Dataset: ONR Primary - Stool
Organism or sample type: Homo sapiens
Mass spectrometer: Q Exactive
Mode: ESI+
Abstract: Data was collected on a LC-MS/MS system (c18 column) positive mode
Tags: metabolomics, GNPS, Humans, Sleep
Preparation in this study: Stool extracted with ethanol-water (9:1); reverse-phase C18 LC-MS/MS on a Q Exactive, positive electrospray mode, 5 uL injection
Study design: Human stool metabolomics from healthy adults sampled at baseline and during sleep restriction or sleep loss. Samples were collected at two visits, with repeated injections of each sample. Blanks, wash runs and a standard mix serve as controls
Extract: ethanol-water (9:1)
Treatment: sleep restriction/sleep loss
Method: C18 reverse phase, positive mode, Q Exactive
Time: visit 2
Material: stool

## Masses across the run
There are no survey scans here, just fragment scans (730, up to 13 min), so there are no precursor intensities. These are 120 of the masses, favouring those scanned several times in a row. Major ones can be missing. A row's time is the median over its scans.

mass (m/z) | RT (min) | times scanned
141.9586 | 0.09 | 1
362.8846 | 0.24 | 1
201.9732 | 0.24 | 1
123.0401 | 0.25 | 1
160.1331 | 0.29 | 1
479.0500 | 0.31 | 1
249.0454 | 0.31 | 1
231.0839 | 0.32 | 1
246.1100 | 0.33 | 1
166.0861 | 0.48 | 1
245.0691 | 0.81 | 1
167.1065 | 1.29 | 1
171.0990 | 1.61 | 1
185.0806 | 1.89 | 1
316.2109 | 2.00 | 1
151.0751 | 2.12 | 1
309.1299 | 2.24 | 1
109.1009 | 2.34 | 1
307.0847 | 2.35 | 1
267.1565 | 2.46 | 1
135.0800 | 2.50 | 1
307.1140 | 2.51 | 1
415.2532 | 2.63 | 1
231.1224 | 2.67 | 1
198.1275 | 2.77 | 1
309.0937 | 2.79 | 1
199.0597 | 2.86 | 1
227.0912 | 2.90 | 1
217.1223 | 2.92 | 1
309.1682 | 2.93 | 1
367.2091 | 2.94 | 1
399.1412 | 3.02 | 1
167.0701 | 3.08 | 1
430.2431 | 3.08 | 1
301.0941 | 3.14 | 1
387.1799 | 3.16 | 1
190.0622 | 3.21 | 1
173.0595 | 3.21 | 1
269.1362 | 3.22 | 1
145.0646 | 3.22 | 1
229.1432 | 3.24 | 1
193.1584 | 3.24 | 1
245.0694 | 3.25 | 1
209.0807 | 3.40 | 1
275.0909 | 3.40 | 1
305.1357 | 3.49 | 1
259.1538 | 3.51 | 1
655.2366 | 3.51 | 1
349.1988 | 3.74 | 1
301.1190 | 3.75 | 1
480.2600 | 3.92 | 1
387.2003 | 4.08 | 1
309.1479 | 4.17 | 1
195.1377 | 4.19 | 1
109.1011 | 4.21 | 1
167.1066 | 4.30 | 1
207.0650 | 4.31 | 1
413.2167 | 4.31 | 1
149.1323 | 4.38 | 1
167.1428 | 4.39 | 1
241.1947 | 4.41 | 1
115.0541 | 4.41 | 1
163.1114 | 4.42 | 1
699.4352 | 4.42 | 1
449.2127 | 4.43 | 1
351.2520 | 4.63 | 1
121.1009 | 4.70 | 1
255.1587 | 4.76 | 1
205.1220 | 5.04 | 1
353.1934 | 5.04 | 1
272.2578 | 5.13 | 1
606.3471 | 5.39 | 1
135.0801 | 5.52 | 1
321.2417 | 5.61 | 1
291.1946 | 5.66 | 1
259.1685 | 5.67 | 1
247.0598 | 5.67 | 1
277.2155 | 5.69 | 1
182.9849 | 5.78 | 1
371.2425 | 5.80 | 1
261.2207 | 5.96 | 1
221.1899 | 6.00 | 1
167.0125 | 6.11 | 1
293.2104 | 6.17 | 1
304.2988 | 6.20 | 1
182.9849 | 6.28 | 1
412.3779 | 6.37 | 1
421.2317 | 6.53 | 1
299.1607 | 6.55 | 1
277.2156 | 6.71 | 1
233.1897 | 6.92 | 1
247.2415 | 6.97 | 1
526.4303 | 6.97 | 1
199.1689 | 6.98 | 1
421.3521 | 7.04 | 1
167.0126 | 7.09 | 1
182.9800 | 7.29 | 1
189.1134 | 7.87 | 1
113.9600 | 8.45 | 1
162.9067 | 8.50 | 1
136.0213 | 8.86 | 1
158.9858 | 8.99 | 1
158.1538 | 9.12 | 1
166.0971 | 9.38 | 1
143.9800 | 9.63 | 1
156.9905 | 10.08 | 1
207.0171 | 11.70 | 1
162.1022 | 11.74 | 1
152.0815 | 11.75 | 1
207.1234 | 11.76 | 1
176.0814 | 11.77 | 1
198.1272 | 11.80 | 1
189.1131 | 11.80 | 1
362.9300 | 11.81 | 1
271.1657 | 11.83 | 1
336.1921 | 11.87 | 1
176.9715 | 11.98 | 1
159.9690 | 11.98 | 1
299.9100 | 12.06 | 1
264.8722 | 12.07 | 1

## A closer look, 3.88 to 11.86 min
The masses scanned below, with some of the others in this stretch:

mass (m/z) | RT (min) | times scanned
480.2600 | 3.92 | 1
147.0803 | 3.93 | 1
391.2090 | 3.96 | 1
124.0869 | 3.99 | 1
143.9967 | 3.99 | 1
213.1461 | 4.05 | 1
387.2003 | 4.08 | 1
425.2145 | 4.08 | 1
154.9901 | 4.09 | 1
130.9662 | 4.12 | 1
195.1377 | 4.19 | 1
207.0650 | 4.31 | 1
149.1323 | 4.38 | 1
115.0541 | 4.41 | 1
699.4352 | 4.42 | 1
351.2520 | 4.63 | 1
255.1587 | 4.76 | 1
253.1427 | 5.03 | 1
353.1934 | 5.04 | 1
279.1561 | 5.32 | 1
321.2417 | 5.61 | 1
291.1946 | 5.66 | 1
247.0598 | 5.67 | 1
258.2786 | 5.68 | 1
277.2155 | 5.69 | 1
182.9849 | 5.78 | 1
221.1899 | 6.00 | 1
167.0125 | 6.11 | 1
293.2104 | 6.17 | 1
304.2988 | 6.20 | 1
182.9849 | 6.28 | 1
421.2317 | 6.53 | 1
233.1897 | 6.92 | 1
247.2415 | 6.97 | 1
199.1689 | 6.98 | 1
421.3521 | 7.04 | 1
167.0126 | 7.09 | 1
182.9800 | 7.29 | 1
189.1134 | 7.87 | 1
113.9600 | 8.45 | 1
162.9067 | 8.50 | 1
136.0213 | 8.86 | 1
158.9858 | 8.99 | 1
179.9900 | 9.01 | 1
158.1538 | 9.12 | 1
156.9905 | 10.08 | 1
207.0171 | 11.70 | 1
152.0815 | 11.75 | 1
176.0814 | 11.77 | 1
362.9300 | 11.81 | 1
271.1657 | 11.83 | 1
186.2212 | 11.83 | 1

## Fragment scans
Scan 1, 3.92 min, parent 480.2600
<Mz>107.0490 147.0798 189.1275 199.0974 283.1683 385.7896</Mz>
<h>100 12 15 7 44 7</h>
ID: Tentatively OCC1OC(OC(CCCCc2ccc(O)cc2)CCc2ccc(O)cc2)C(O)C(O)C1O or a related isomer (C25H34O8, [M+NH4]+).
Assigned peaks:
  107.0490: C7H7O+
  147.0798: C10H11O+
  189.1275: C13H17O+
  283.1683: C19H23O2+ loss of C6H15NO6

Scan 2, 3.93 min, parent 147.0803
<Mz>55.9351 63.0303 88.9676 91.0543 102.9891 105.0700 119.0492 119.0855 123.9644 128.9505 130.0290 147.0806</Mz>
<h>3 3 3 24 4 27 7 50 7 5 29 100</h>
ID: The ion is C10H11O+. This scan alone may not settle the call.
Assigned peaks:
  91.0543: C7H7+ loss of C3H4O
  105.0700: C8H9+ loss of C2H2O
  119.0492: C8H7O+ loss of C2H4
  119.0855: C9H11+ loss of CO
  147.0806: precursor

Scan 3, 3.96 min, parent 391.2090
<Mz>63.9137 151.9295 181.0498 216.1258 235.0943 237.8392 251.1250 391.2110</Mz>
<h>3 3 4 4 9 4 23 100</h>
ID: Ion C20H32NaO6+, likely [M+Na]+ of C20H32O6; structure open.
Assigned peaks:
  181.0498: C9H9O4+
  235.0943: C11H16NaO4+ loss of C9H16O2
  251.1250: C12H20NaO4+ loss of C8H12O2
  391.2110: precursor

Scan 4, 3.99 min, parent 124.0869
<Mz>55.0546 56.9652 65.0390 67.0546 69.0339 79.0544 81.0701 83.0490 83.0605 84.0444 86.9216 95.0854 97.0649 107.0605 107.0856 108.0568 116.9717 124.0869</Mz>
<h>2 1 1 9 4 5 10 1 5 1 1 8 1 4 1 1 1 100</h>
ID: The ion is C6H10N3+.

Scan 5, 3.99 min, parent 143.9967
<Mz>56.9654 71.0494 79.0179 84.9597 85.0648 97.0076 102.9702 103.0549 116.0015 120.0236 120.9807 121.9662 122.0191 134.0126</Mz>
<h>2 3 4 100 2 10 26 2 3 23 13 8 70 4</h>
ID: Reads as inorganic or metal-containing ion. This scan alone may not settle the call.

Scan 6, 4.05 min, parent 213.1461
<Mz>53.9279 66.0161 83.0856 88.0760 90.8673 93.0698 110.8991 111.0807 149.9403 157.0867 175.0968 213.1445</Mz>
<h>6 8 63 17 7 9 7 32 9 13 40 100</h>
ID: No annotation.

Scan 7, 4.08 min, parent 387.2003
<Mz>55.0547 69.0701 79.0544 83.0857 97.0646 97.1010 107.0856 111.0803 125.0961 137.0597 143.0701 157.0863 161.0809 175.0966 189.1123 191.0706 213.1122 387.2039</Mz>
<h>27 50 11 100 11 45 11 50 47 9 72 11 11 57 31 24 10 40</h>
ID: Ion C19H31O8+, likely [M+H]+ of C19H30O8; structure open.
Assigned peaks:
  55.0547: C4H7+
  69.0701: C5H9+
  79.0544: C6H7+
  83.0857: C6H11+
  97.0646: C6H9O+
  97.1010: C7H13+
  107.0856: C8H11+
  111.0803: C7H11O+
  125.0961: C8H13O+
  137.0597: C8H9O2+
  143.0701: C7H11O3+
  157.0863: C8H13O3+
  161.0809: C7H13O4+
  175.0966: C8H15O4+
  189.1123: C9H17O4+ loss of C10H14O4
  191.0706: C11H11O3+
  213.1122: C11H17O4+ loss of C8H14O4
  387.2039: precursor

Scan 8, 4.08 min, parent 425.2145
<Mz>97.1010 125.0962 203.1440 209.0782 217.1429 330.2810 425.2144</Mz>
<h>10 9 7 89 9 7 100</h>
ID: Ion C20H34NaO8+, likely [M+Na]+ of C20H34O8; structure open.
Assigned peaks:
  97.1010: C7H13+
  125.0962: C8H13O+
  209.0782: C9H14NaO4+
  217.1429: C11H21O4+
  425.2144: precursor

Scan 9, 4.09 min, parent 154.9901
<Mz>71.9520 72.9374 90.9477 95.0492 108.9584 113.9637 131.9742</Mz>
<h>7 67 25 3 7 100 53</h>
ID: Reads as inorganic or metal-containing ion.

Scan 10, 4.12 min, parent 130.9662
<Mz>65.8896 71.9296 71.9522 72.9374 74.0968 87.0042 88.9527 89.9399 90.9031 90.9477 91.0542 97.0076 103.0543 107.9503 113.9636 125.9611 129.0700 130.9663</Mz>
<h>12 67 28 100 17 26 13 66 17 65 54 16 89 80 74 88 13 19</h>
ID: Reads as inorganic or metal-containing ion.

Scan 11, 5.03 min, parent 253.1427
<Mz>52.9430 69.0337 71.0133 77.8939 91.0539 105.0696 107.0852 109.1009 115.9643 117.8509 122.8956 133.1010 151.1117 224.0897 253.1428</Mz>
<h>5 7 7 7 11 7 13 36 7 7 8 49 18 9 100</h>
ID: Tentative composition C14H21O4+.
Assigned peaks:
  69.0337: C4H5O+ loss of C10H16O3
  71.0133: C3H3O2+ loss of C11H18O2
  91.0539: C7H7+ loss of C7H14O4
  105.0696: C8H9+ loss of C6H12O4
  107.0852: C8H11+ loss of C6H10O4
  109.1009: C8H13+ loss of C6H8O4
  133.1010: C10H13+ loss of C4H8O4
  151.1117: C10H15O+ loss of C4H6O3
  253.1428: precursor
Structure candidates for C14H20O4 [M+H]+, most likely first:
  C=C(CO)C(=O)OC1CC2CC1C1CC(O)CC21 0.10
  C=C(CO)C(=O)OC1CC2CC1C1C(C)OCC21 0.08
  C=C(CO)C(=O)OC1CCC2C3CC(CC3O)C12 0.06
  other 0.76

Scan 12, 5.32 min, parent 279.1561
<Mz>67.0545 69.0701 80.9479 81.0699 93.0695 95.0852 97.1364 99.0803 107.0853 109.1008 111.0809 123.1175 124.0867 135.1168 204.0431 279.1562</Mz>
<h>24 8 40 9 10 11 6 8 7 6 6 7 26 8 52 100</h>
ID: Tentative composition C14H24NaO4+. The call may need more than this one scan.
Assigned peaks:
  67.0545: C5H7+
  69.0701: C5H9+
  81.0699: C6H9+ loss of C8H15NaO4
  93.0695: C7H9+ loss of C7H15NaO4
  95.0852: C7H11+ loss of C7H13NaO4
  99.0803: C6H11O+ loss of C8H13NaO3
  107.0853: C8H11+ loss of C6H13NaO4
  109.1008: C8H13+ loss of C6H11NaO4
  111.0809: C7H11O+ loss of C7H13NaO3
  123.1175: C9H15+ loss of C5H9NaO4
  135.1168: C10H15+ loss of C4H9NaO4
  279.1562: precursor

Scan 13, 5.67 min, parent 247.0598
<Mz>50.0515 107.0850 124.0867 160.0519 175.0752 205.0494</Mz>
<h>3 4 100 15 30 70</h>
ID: The ion is C13H11O5+.
Assigned peaks:
  160.0519: C10H8O2+•
  175.0752: C11H11O2+ loss of C2O3
  205.0494: C11H9O4+ loss of C2H2O

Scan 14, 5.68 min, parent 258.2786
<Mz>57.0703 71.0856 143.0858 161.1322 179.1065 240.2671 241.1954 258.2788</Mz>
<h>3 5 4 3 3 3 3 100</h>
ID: The ion is C16H36NO+.

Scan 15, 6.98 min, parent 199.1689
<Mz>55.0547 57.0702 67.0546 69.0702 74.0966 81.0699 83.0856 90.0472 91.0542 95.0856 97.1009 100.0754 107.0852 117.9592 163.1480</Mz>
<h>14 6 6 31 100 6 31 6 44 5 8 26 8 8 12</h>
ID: Ion C12H23O2+, likely [M+H]+ of C12H22O2; structure open.
Assigned peaks:
  55.0547: C4H7+ loss of C8H16O2
  57.0702: C4H9+ loss of C8H14O2
  67.0546: C5H7+ loss of C7H16O2
  69.0702: C5H9+ loss of C7H14O2
  81.0699: C6H9+ loss of C6H14O2
  83.0856: C6H11+ loss of C6H12O2
  91.0542: C7H7+
  95.0856: C7H11+ loss of C5H12O2
  97.1009: C7H13+ loss of C5H10O2
  107.0852: C8H11+
  163.1480: C12H19+ loss of 2 H2O

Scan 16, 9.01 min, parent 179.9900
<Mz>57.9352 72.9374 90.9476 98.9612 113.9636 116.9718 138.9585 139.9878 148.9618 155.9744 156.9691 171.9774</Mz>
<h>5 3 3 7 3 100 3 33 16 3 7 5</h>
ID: Reads as inorganic or metal-containing ion.

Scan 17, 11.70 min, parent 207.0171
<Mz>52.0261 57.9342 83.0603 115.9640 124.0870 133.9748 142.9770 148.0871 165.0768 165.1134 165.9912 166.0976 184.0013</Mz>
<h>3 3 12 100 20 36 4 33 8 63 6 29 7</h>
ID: Small ions: 83.0603 C4H7N2+.

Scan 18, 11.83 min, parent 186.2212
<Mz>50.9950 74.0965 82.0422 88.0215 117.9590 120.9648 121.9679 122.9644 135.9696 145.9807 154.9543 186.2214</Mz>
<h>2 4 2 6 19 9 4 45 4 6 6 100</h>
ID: Tentative composition C12H28N+.

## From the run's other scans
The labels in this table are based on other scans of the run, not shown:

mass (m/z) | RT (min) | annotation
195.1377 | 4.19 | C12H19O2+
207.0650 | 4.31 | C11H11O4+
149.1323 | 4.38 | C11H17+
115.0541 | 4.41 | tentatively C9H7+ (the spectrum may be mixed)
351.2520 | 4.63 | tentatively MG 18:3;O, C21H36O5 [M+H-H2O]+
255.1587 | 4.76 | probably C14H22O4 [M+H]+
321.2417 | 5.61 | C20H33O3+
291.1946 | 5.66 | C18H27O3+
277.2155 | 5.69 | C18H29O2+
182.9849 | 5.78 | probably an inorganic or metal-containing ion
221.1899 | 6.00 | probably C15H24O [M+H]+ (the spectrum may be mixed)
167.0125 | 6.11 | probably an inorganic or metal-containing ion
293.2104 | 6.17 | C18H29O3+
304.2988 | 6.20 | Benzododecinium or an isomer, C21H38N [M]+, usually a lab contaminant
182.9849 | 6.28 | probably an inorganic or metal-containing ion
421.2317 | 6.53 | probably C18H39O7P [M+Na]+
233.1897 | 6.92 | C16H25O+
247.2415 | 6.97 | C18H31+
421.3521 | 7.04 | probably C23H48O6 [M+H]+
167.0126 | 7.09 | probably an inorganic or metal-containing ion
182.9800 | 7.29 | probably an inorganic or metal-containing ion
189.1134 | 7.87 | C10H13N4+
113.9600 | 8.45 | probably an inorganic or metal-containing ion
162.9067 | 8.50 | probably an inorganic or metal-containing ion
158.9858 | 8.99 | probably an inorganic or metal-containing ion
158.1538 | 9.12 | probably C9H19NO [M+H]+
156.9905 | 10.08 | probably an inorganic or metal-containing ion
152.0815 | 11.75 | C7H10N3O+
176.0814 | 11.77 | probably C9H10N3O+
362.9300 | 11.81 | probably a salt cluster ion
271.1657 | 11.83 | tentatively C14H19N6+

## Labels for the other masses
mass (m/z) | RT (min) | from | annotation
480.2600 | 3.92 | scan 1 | tentatively OCC1OC(OC(CCCCc2ccc(O)cc2)CCc2ccc(O)cc2)C(O)C(O)C1O or an isomer, C25H34O8 [M+NH4]+
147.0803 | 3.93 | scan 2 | probably C10H11O+
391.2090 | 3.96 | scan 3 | probably C20H32O6 [M+Na]+
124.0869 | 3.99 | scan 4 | probably C6H10N3+
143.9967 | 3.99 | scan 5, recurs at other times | probably an inorganic or metal-containing ion (perhaps background, or a peak's tail)
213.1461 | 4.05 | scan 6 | unlabelled
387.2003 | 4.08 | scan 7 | probably C19H30O8 [M+H]+
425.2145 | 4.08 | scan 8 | probably C20H34O8 [M+Na]+
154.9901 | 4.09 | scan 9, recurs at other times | probably an inorganic or metal-containing ion (perhaps background, or a peak's tail)
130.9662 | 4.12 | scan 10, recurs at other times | probably an inorganic or metal-containing ion (perhaps background, or a peak's tail)
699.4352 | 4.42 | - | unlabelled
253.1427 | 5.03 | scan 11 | tentatively C14H21O4+
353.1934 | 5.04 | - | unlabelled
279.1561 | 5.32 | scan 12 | tentatively C14H24NaO4+
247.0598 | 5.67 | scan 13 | C13H11O5+
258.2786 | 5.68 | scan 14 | probably C16H36NO+
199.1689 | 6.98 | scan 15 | probably C12H22O2 [M+H]+
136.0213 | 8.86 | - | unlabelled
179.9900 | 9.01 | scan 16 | probably an inorganic or metal-containing ion
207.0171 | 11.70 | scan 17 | unlabelled
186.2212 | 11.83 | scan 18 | tentatively C12H28N+